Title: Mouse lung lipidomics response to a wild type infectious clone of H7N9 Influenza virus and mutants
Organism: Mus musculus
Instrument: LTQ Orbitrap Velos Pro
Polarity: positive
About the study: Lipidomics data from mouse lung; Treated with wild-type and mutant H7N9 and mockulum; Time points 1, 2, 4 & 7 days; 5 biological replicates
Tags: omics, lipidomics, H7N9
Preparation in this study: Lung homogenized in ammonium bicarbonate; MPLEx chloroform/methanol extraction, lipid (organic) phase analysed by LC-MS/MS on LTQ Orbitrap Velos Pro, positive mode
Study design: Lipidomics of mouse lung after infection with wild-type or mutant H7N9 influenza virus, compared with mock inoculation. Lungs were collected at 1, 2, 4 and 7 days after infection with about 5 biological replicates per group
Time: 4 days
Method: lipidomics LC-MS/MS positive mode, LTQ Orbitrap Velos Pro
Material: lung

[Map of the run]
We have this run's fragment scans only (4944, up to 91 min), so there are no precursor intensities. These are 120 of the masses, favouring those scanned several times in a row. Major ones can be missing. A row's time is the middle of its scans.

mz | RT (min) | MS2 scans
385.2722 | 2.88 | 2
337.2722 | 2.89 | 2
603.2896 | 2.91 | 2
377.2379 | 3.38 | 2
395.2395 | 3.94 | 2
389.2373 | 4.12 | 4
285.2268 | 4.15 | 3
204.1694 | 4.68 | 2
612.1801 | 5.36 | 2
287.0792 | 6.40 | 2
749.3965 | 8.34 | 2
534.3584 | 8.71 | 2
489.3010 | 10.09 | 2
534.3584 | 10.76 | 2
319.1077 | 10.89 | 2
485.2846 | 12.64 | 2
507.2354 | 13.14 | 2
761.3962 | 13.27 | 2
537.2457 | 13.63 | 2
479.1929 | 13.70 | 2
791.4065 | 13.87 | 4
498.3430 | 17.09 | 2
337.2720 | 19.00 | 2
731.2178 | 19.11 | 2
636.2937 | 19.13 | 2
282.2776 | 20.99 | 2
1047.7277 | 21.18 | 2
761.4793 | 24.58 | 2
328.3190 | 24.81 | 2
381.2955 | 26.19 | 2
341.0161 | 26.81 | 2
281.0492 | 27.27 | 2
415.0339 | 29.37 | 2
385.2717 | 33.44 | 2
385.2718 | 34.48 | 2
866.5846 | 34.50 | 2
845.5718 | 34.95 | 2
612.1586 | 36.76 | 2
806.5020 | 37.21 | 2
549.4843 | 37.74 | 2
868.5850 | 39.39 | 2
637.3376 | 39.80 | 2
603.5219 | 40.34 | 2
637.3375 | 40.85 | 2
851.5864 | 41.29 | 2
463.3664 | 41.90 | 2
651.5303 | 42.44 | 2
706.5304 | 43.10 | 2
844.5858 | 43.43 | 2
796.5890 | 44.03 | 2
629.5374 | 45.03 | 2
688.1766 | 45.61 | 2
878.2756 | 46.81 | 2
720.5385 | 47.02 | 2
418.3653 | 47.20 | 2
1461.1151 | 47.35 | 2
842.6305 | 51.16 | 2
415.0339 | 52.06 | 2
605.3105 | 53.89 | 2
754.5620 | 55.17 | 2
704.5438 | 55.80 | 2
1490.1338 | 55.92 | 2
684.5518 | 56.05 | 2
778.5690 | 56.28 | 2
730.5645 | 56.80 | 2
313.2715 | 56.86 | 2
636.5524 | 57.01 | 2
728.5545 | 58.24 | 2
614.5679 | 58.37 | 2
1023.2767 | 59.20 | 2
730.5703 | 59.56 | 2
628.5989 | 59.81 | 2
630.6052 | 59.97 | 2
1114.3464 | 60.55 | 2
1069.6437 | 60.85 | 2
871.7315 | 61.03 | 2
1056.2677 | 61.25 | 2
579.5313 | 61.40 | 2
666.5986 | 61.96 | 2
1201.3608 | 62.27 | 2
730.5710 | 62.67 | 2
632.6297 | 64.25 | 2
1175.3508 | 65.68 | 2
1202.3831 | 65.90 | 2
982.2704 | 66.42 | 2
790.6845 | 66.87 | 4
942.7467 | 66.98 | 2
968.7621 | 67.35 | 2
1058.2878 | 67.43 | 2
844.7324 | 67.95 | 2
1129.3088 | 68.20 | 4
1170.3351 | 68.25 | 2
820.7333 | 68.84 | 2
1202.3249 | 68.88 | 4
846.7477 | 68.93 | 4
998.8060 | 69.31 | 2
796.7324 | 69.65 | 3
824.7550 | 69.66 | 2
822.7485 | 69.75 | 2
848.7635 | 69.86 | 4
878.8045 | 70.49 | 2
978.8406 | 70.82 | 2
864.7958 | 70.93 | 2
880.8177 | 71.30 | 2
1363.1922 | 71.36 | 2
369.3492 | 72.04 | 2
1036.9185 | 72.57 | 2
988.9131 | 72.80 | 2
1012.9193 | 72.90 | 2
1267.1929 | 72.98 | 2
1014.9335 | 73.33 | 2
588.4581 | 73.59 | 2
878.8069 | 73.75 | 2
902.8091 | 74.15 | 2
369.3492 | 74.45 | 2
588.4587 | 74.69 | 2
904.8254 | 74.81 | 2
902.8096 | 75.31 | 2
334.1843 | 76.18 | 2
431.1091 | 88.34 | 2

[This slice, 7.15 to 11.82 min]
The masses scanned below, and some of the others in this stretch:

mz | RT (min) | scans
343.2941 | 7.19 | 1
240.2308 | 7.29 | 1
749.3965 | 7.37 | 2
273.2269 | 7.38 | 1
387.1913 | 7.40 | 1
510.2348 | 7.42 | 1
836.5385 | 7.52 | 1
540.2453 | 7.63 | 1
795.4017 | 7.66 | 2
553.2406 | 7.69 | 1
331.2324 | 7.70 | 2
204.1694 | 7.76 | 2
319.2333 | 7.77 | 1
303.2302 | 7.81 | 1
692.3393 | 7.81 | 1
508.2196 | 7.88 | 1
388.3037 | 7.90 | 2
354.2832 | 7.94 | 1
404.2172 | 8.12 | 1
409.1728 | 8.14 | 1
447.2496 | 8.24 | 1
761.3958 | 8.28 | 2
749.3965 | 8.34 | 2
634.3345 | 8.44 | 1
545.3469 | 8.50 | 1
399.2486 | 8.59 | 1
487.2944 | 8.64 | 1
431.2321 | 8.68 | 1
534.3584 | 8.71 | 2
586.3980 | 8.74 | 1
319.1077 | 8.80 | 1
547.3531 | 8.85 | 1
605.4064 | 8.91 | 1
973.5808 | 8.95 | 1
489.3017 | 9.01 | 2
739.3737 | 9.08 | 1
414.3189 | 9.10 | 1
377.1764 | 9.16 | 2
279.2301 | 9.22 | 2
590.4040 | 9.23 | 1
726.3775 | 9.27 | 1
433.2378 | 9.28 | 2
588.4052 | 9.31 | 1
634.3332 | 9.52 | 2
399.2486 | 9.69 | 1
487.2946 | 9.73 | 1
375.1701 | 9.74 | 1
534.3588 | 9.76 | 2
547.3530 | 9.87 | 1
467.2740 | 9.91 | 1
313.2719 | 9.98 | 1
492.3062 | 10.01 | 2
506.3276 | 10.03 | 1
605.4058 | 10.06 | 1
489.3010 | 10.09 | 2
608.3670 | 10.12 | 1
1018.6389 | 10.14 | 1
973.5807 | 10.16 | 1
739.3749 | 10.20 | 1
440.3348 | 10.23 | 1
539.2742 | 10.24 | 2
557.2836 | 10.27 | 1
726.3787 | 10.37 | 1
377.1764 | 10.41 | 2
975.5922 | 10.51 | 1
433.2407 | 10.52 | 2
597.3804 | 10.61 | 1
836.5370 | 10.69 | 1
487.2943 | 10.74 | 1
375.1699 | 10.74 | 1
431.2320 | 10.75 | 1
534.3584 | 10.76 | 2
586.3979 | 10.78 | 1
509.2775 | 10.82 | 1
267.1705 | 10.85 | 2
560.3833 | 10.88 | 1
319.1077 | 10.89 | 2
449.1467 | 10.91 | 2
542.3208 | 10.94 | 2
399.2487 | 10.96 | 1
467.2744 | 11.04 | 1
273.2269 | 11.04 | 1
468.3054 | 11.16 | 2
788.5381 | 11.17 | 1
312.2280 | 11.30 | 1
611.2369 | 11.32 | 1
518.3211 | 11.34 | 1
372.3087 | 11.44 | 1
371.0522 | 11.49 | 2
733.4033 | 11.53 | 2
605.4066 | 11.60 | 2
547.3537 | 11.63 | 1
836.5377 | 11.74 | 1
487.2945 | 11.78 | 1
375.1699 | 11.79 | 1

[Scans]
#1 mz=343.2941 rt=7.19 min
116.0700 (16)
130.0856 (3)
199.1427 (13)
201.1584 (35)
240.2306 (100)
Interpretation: Ion formula probably C19H39N2O3+. Class: Carboxylic acids and derivatives.
Fragment ions:
116.0700 C5H10NO2+
199.1427 C10H19N2O2+
201.1584 C10H21N2O2+
240.2306 C15H30NO+

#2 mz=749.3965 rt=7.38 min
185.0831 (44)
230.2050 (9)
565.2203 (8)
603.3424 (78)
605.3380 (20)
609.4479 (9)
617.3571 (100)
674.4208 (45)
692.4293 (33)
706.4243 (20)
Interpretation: Mass differences fit C5H8O4 to 617.3571, C6H10O4 to 603.3424. No confident formula. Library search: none.

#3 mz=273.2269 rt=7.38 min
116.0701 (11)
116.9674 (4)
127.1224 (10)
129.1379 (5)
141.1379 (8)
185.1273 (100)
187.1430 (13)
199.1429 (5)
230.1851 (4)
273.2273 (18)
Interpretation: Ion C13H29N4O2+, likely [M+H]+ of C13H28N4O2; structure open.
Fragment ions:
116.0701 C5H10NO2+
127.1224 C7H15N2+
129.1379 C7H17N2+
141.1379 C8H17N2+
185.1273 C9H17N2O2+ loss of C4H12N2
187.1430 C9H19N2O2+ loss of C4H10N2
199.1429 C10H19N2O2+ loss of C3H10N2
273.2273 precursor

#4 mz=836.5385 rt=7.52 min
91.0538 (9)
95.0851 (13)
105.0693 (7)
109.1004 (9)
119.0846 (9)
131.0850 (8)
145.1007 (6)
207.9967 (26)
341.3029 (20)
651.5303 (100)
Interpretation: Lipid: PS 40:6 (C46H78NO10P, [M+H]+).
Fragment ions:
91.0538 C7H7+
95.0851 C7H11+
105.0693 C8H9+
109.1004 C8H13+
119.0846 C9H11+
131.0850 C10H11+
145.1007 C11H13+
341.3029 C21H41O3+

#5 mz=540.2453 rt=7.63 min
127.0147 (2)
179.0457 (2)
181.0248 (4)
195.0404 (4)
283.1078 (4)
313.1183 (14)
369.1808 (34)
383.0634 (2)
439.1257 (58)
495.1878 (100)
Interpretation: Mass differences fit C2H7N to 495.1878. Candidate ion formulas, none certain: C23H44NO9P2+, score 0.43; C28H40NNaO6P+, score 0.16. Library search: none.

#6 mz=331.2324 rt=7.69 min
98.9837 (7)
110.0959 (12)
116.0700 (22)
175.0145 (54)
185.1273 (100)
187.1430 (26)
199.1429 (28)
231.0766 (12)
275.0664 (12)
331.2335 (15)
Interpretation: Small ions: 116.0700 C5H10NO2+, 110.0959 C7H12N+. No confident formula. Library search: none.

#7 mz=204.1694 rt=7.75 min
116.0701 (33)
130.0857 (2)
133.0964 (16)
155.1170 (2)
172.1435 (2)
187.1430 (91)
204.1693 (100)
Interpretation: The ion is C9H22N3O2+.
Possible structures for C9H21N3O2 [M+H]+ (probability):
methyl N-[3-(4-aminobutylamino)propyl]carbamate, COC(=O)NCCCNCCCCN (10%)
NCCCNCCCCNC(=O)CO (in silico) (3%)
methyl N-[4-(3-aminopropylamino)butyl]carbamate, COC(=O)NCCCCNCCCN (in silico) (3%)
something else (84%)
Fragment ions:
116.0701 C5H10NO2+ loss of C4H12N2
133.0964 C5H13N2O2+ loss of C4H9N
187.1430 C9H19N2O2+ loss of NH3
204.1693 precursor

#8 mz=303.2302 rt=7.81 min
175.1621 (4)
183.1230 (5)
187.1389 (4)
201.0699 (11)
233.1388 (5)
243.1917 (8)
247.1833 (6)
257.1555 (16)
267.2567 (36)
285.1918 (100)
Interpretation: Ion formula probably C20H31O2+. A better scan would help confirm this. Much of the strong signal is not assigned to this ion.

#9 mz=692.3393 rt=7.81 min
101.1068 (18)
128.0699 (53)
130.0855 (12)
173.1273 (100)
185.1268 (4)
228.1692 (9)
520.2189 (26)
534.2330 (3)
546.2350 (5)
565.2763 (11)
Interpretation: Small ions: 173.1273 C8H17N2O2+, 130.0855 C6H12NO2+, 128.0699 C6H10NO2+, 101.1068 C5H13N2+. No confident formula. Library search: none.

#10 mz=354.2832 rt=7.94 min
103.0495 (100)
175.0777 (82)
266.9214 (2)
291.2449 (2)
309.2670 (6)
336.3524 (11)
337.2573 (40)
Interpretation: Mass differences fit NH3 to 337.2573. Small ions: 103.0495 C3H7N2O2+. No confident formula. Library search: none.

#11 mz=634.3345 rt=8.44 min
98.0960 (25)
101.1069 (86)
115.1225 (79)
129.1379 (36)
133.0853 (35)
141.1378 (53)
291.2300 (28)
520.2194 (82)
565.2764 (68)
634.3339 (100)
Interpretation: Small ions: 141.1378 C8H17N2+, 133.0853 C6H13O3+, 129.1379 C7H17N2+, 115.1225 C6H15N2+, 101.1069 C5H13N2+, 98.0960 C6H12N+. Candidate ion formulas, none certain: C38H44N5O4+, score 0.27. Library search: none.

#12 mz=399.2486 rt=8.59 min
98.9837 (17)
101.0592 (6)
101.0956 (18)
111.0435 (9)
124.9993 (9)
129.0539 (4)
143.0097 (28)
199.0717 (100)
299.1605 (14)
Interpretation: [M+H]+ of C18H39O7P: Tri(butoxyethyl)phosphate, CCCCOCCOP(=O)(OCCOCCCC)OCCOCCCC, or an isomer much like it. Class: Organic phosphoric acids and derivatives.
Possible structures for C18H39O7P [M+H]+ (probability):
Tri(butoxyethyl)phosphate, CCCCOCCOP(=O)(OCCOCCCC)OCCOCCCC (46%)
something else (54%)
Fragment ions:
98.9837 H4O4P+
101.0592 C5H9O2+
101.0956 C6H13O+
111.0435 C6H7O2+
124.9993 C2H6O4P+
129.0539 C6H9O3+
143.0097 C2H8O5P+
199.0717 C6H16O5P+
299.1605 C12H28O6P+

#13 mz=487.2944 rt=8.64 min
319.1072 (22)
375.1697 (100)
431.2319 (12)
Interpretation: Ion C29H44O4P+, likely [M+H]+ of C29H43O4P; structure open. Class: Organic phosphoric acids and derivatives.
Possible structures for C29H43O4P [M+H]+ (probability):
CC(C)(C)c1cc2c(c(C(C)(C)C)c1)OP(=O)(O)Oc1c(cc(C(C)(C)C)cc1C(C)(C)C)C2 (52%)
CC(C)(C)c1ccc2c(C(C)(C)C)c1Cc1c(C(C)(C)C)ccc(c1C(C)(C)C)OP(=O)(O)O2 (4%)
COP1(=O)Oc2c(cc(C(C)(C)C)cc2C(C)(C)C)-c2cc(C(C)(C)C)cc(C(C)(C)C)c2O1 (4%)
CC(C)(C)c1cc2c(c(C(C)(C)C)c1)Cc1c(cc(C(C)(C)C)cc1C(C)(C)C)OP(=O)(O)O2 (4%)
something else (36%)
Fragment ions:
319.1072 C17H20O4P+
375.1697 C21H28O4P+
431.2319 C25H36O4P+ loss of C4H8

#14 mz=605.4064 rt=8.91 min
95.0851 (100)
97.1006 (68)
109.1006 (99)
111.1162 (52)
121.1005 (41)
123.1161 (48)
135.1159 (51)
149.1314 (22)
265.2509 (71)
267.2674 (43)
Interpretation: Small ions: 149.1314 C11H17+, 135.1159 C10H15+, 123.1161 C9H15+, 121.1005 C9H13+, 111.1162 C8H15+, 109.1006 C8H13+, 97.1006 C7H13+, 95.0851 C7H11+. No confident formula. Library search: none.

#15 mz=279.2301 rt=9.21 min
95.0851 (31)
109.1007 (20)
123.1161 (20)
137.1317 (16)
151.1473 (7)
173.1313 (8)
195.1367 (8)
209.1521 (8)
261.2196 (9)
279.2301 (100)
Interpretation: The ion is C18H31O2+.
Fragment ions:
95.0851 C7H11+
109.1007 C8H13+
123.1161 C9H15+
137.1317 C10H17+
151.1473 C11H19+
195.1367 C12H19O2+ loss of C6H12
209.1521 C13H21O2+ loss of C5H10
261.2196 C18H29O+ loss of H2O
279.2301 precursor

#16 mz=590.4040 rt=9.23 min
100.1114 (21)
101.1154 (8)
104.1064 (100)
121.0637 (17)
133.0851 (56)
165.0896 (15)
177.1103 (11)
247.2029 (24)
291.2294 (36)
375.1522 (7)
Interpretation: Small ions: 133.0851 C6H13O3+, 104.1064 C5H14NO+, 100.1114 C6H14N+. No confident formula. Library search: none.

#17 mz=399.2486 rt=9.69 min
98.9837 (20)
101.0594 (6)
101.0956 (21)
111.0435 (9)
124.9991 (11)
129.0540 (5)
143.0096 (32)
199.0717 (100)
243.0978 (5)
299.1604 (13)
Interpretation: [M+H]+ of C18H39O7P. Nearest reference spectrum Tri(butoxyethyl)phosphate, CCCCOCCOP(=O)(OCCOCCCC)OCCOCCCC; the fit is partial, so an isomer is as likely. Belongs to Organic phosphoric acids and derivatives.
Fragment ions:
124.9991 C2H6O4P+
143.0096 C2H8O5P+
199.0717 C6H16O5P+
243.0978 C8H20O6P+
299.1604 C12H28O6P+

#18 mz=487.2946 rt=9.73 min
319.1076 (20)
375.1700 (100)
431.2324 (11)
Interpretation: Ion C29H44O4P+, likely [M+H]+ of C29H43O4P; structure open. Class: Organic phosphoric acids and derivatives.
Possible structures for C29H43O4P [M+H]+ (probability):
CC(C)(C)c1cc2c(c(C(C)(C)C)c1)OP(=O)(O)Oc1c(cc(C(C)(C)C)cc1C(C)(C)C)C2 (52%)
CC(C)(C)c1ccc2c(C(C)(C)C)c1Cc1c(C(C)(C)C)ccc(c1C(C)(C)C)OP(=O)(O)O2 (4%)
COP1(=O)Oc2c(cc(C(C)(C)C)cc2C(C)(C)C)-c2cc(C(C)(C)C)cc(C(C)(C)C)c2O1 (4%)
CC(C)(C)c1cc2c(c(C(C)(C)C)c1)Cc1c(cc(C(C)(C)C)cc1C(C)(C)C)OP(=O)(O)O2 (4%)
something else (36%)
Fragment ions:
319.1076 C17H20O4P+
375.1700 C21H28O4P+
431.2324 C25H36O4P+ loss of C4H8

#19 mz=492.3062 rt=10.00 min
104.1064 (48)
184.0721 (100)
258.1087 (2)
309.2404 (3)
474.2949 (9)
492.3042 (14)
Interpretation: Level 3: LPC 16:2 | C24H46NO7P | [M+H]+. The chain is known only by its carbons and double bonds.
Fragment ions:
104.1064 C5H14NO+
184.0721 C5H15NO4P+
474.2949 C24H45NO6P+ loss of H2O
492.3042 precursor

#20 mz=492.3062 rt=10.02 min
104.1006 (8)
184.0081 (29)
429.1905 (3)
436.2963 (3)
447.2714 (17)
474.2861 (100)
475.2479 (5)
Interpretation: The ion is C24H47NO7P+. A better scan would help confirm this. Much of the strong signal is not assigned to this ion.

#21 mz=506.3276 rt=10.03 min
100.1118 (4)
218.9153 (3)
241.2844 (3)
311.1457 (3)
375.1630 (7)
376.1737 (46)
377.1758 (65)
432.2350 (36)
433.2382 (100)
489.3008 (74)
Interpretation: Mass differences fit NH3 to 489.3008. Candidate ion formulas, none certain: C29H48NO4S+, score 0.21. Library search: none.

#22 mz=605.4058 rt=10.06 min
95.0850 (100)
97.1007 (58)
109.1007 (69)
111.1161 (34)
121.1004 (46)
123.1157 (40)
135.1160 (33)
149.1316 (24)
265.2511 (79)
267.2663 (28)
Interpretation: Small ions: 149.1316 C11H17+, 135.1160 C10H15+, 123.1157 C9H15+, 121.1004 C9H13+, 111.1161 C8H15+, 109.1007 C8H13+, 97.1007 C7H13+, 95.0850 C7H11+. No confident formula. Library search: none.

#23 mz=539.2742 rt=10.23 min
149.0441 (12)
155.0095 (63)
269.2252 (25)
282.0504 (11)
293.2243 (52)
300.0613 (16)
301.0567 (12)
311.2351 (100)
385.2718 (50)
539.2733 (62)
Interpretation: Small ions: 149.0441 C5H9O5+. No confident formula. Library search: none.

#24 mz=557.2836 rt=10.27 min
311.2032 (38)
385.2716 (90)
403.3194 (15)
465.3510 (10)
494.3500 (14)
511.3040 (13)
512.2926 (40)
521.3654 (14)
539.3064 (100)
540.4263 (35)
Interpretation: Ion formula probably C28H46O9P+. A better scan would help confirm this. Much of the strong signal is not assigned to this ion.

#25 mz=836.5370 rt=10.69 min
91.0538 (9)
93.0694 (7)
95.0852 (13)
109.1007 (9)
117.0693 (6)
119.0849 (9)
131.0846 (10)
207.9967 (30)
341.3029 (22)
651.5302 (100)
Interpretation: Fragments are those of a phosphatidylserine. Mass fits PS 40:6, C46H78NO10P, as [M+H]+.
Fragment ions:
91.0538 C7H7+
93.0694 C7H9+
95.0852 C7H11+
109.1007 C8H13+
117.0693 C9H9+
119.0849 C9H11+
131.0846 C10H11+
341.3029 C21H41O3+

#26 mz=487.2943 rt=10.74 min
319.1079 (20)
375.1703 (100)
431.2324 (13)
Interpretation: Ion C29H44O4P+, likely [M+H]+ of C29H43O4P; structure open. Class: Organic phosphoric acids and derivatives.
Possible structures for C29H43O4P [M+H]+ (probability):
CC(C)(C)c1cc2c(c(C(C)(C)C)c1)OP(=O)(O)Oc1c(cc(C(C)(C)C)cc1C(C)(C)C)C2 (52%)
CC(C)(C)c1ccc2c(C(C)(C)C)c1Cc1c(C(C)(C)C)ccc(c1C(C)(C)C)OP(=O)(O)O2 (4%)
COP1(=O)Oc2c(cc(C(C)(C)C)cc2C(C)(C)C)-c2cc(C(C)(C)C)cc(C(C)(C)C)c2O1 (4%)
CC(C)(C)c1cc2c(c(C(C)(C)C)c1)Cc1c(cc(C(C)(C)C)cc1C(C)(C)C)OP(=O)(O)O2 (4%)
something else (36%)
Fragment ions:
319.1079 C17H20O4P+
375.1703 C21H28O4P+
431.2324 C25H36O4P+ loss of C4H8

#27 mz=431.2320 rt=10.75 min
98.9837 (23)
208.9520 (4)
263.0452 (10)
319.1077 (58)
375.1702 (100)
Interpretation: Mass differences fit C4H8 to 375.1702. Candidate ion formulas, none certain: C25H36O4P+, score 0.34. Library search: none.

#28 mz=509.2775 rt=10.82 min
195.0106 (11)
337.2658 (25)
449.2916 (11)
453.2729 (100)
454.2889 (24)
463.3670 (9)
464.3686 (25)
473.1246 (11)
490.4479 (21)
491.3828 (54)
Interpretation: Elutes with scan 26, and together they fit one molecule, C29H43O4P, as [M+H]+ there and [M+Na]+ here. The ion is then C29H43NaO4P+.

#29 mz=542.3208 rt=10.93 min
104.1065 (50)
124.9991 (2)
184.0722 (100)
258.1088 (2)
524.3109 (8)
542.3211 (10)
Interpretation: lysophosphatidylcholine; LPC 20:5; C28H48NO7P; [M+H]+. Double-bond position and branching are not determined.
Fragment ions:
104.1065 C5H14NO+
184.0722 C5H15NO4P+
524.3109 C28H47NO6P+ loss of H2O
542.3211 precursor

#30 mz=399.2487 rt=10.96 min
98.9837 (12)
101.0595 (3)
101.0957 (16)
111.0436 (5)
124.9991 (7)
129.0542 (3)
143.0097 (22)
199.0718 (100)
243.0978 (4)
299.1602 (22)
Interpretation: [M+H]+ of C18H39O7P. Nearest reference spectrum Tri(butoxyethyl)phosphate, CCCCOCCOP(=O)(OCCOCCCC)OCCOCCCC; the fit is partial, so an isomer is as likely. Compound class: Organic acids and derivatives / Organic phosphoric acids and derivatives.
Fragment ions:
98.9837 H4O4P+
101.0957 C6H13O+
124.9991 C2H6O4P+
143.0097 C2H8O5P+
199.0718 C6H16O5P+
243.0978 C8H20O6P+
299.1602 C12H28O6P+

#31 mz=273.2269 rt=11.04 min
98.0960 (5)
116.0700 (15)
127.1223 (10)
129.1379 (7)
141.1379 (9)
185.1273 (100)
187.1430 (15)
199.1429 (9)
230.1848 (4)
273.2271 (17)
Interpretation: Ion C13H29N4O2+, likely [M+H]+ of C13H28N4O2; structure open.
Fragment ions:
98.0960 C6H12N+
116.0700 C5H10NO2+
127.1223 C7H15N2+
129.1379 C7H17N2+
141.1379 C8H17N2+
185.1273 C9H17N2O2+ loss of C4H12N2
187.1430 C9H19N2O2+ loss of C4H10N2
199.1429 C10H19N2O2+ loss of C3H10N2
273.2271 precursor

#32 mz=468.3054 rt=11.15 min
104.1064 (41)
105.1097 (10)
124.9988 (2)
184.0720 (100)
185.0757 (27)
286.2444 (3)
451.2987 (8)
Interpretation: Lipid: LPC 14:0 (C22H46NO7P, [M+H]+). Branching and the place of the chain on the backbone are not determined.
Fragment ions:
104.1064 C5H14NO+
184.0720 C5H15NO4P+

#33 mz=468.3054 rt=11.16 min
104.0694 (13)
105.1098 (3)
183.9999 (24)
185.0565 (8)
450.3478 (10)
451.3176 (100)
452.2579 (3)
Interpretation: The ion is C22H47NO7P+. A better scan would help confirm this. Much of the strong signal is not assigned to this ion.

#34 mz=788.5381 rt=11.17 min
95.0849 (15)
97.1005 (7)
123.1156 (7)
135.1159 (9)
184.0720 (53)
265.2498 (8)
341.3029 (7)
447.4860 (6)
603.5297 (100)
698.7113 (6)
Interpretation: Level 3: PS 36:2 | C42H78NO10P | [M+H]+. Sum composition; the individual chains are not resolved.
Fragment ions:
95.0849 C7H11+
97.1005 C7H13+
123.1156 C9H15+
135.1159 C10H15+
341.3029 C21H41O3+
603.5297 C39H71O4+

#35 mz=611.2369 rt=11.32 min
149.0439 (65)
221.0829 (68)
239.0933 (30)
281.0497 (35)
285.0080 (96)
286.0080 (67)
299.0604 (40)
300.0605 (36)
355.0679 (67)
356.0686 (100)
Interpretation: Small ions: 149.0439 C5H9O5+. No confident formula. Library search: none.

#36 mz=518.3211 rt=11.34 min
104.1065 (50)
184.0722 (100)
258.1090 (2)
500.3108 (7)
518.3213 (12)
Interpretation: [M+H]+ of LPC 18:3, C26H48NO7P (rule-based lipid annotation). The chain is known only by its carbons and double bonds.
Fragment ions:
104.1065 C5H14NO+
184.0722 C5H15NO4P+
500.3108 C26H47NO6P+ loss of H2O
518.3213 precursor

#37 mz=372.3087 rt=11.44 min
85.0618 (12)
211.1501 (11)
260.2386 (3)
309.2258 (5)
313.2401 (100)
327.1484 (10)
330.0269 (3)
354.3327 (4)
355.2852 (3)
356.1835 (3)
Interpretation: Ion formula probably C21H42NO4+.

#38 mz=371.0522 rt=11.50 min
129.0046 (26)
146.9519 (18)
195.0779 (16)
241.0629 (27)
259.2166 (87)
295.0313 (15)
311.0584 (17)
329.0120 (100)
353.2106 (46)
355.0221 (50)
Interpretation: Likely metal adduct ion. A better scan would help confirm this.

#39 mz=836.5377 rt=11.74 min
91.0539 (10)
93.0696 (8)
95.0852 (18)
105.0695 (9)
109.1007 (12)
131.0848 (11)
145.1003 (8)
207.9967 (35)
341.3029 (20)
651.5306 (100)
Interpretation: Fragments are those of a phosphatidylserine. Mass fits PS 40:6, C46H78NO10P, as [M+H]+.
Fragment ions:
91.0539 C7H7+
93.0696 C7H9+
95.0852 C7H11+
105.0695 C8H9+
109.1007 C8H13+
131.0848 C10H11+
145.1003 C11H13+
341.3029 C21H41O3+

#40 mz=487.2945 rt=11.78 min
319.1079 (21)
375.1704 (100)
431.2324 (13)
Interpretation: Ion C29H44O4P+, likely [M+H]+ of C29H43O4P; structure open. Class: Organic phosphoric acids and derivatives.
Possible structures for C29H43O4P [M+H]+ (probability):
CC(C)(C)c1cc2c(c(C(C)(C)C)c1)OP(=O)(O)Oc1c(cc(C(C)(C)C)cc1C(C)(C)C)C2 (52%)
CC(C)(C)c1ccc2c(C(C)(C)C)c1Cc1c(C(C)(C)C)ccc(c1C(C)(C)C)OP(=O)(O)O2 (4%)
COP1(=O)Oc2c(cc(C(C)(C)C)cc2C(C)(C)C)-c2cc(C(C)(C)C)cc(C(C)(C)C)c2O1 (4%)
CC(C)(C)c1cc2c(c(C(C)(C)C)c1)Cc1c(cc(C(C)(C)C)cc1C(C)(C)C)OP(=O)(O)O2 (4%)
something else (36%)
Fragment ions:
319.1079 C17H20O4P+
375.1704 C21H28O4P+
431.2324 C25H36O4P+ loss of C4H8

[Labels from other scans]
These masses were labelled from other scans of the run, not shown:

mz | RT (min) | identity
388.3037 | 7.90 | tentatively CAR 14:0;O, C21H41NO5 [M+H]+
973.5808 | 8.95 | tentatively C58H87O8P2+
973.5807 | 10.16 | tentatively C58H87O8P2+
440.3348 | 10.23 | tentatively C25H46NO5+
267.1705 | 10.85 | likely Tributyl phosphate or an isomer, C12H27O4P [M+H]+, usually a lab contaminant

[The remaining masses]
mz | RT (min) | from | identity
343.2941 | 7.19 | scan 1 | tentatively C19H39N2O3+
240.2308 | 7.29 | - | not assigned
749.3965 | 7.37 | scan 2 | not assigned
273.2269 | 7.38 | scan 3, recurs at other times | probably C13H28N4O2 [M+H]+ (perhaps background, or a peak's tail)
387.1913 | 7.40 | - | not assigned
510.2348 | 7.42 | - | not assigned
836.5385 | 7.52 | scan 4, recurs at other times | PS 40:6, C46H78NO10P [M+H]+ (perhaps background, or a peak's tail)
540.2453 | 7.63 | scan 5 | not assigned
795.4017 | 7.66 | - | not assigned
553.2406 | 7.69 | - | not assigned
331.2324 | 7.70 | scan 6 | not assigned
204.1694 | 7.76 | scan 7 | C9H22N3O2+
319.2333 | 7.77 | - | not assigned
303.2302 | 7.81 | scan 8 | tentatively C20H31O2+ (the spectrum may be mixed)
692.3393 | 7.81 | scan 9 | not assigned
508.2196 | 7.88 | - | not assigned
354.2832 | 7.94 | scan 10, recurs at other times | not assigned (perhaps background, or a peak's tail)
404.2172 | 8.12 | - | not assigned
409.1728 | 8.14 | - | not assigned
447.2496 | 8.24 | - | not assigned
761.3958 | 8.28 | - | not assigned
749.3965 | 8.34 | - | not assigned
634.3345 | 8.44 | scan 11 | not assigned
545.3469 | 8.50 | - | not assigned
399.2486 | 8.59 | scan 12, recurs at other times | Tri(butoxyethyl)phosphate or an isomer, C18H39O7P [M+H]+, usually a lab contaminant (perhaps background, or a peak's tail)
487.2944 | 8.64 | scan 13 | probably C29H43O4P [M+H]+
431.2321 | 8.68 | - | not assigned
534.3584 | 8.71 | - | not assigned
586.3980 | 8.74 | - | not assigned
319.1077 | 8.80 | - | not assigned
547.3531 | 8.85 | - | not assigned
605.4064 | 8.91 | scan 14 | not assigned
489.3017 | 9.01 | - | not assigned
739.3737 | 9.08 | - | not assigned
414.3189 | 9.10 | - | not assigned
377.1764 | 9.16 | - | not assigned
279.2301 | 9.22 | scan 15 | C18H31O2+
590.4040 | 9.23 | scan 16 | not assigned
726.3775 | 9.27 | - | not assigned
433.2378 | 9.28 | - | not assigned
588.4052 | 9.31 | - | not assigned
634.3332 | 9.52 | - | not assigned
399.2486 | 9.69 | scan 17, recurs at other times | tentatively Tri(butoxyethyl)phosphate or an isomer, C18H39O7P [M+H]+, usually a lab contaminant (perhaps background, or a peak's tail)
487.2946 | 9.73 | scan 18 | probably C29H43O4P [M+H]+
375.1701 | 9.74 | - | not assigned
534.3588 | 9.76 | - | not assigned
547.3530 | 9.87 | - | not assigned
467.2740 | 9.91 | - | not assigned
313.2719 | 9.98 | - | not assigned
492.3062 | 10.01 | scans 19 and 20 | LPC 16:2, C24H46NO7P [M+H]+
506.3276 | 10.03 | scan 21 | not assigned
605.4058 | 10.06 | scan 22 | not assigned
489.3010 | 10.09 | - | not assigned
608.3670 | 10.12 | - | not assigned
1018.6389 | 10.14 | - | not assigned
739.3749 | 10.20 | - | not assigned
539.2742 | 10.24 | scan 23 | not assigned
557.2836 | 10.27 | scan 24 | tentatively C28H46O9P+ (the spectrum may be mixed)
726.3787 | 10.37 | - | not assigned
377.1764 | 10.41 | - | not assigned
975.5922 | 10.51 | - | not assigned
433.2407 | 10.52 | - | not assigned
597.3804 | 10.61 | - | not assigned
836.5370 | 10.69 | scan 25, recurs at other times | PS 40:6, C46H78NO10P [M+H]+ (perhaps background, or a peak's tail)
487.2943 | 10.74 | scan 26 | probably C29H43O4P [M+H]+
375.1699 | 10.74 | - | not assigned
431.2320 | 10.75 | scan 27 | not assigned
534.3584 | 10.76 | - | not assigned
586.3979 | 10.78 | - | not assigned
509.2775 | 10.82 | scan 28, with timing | probably [M+Na]+ of the molecule that gives 487.2943 (C29H43O4P)
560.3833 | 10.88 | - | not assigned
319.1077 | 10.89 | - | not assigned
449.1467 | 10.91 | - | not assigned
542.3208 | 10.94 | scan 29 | LPC 20:5, C28H48NO7P [M+H]+
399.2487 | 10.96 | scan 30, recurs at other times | tentatively Tri(butoxyethyl)phosphate or an isomer, C18H39O7P [M+H]+, usually a lab contaminant (perhaps background, or a peak's tail)
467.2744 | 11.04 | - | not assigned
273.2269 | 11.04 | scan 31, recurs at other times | probably C13H28N4O2 [M+H]+ (perhaps background, or a peak's tail)
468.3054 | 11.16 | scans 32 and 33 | LPC 14:0, C22H46NO7P [M+H]+
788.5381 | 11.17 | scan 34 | PS 36:2, C42H78NO10P [M+H]+
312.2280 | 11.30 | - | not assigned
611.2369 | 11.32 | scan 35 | not assigned
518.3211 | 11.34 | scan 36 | LPC 18:3, C26H48NO7P [M+H]+
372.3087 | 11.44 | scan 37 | tentatively C21H42NO4+
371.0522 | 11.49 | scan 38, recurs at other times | probably a metal adduct ion (perhaps background, or a peak's tail)
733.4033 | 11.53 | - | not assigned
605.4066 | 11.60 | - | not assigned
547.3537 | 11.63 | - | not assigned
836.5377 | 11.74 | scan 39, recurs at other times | PS 40:6, C46H78NO10P [M+H]+ (perhaps background, or a peak's tail)
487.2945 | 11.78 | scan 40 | probably C29H43O4P [M+H]+
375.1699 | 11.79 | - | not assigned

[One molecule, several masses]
- At 10.74 min, 2 masses probably come from one molecule, C29H43O4P: 487.2943 [M+H]+ and 509.2775 [M+Na]+.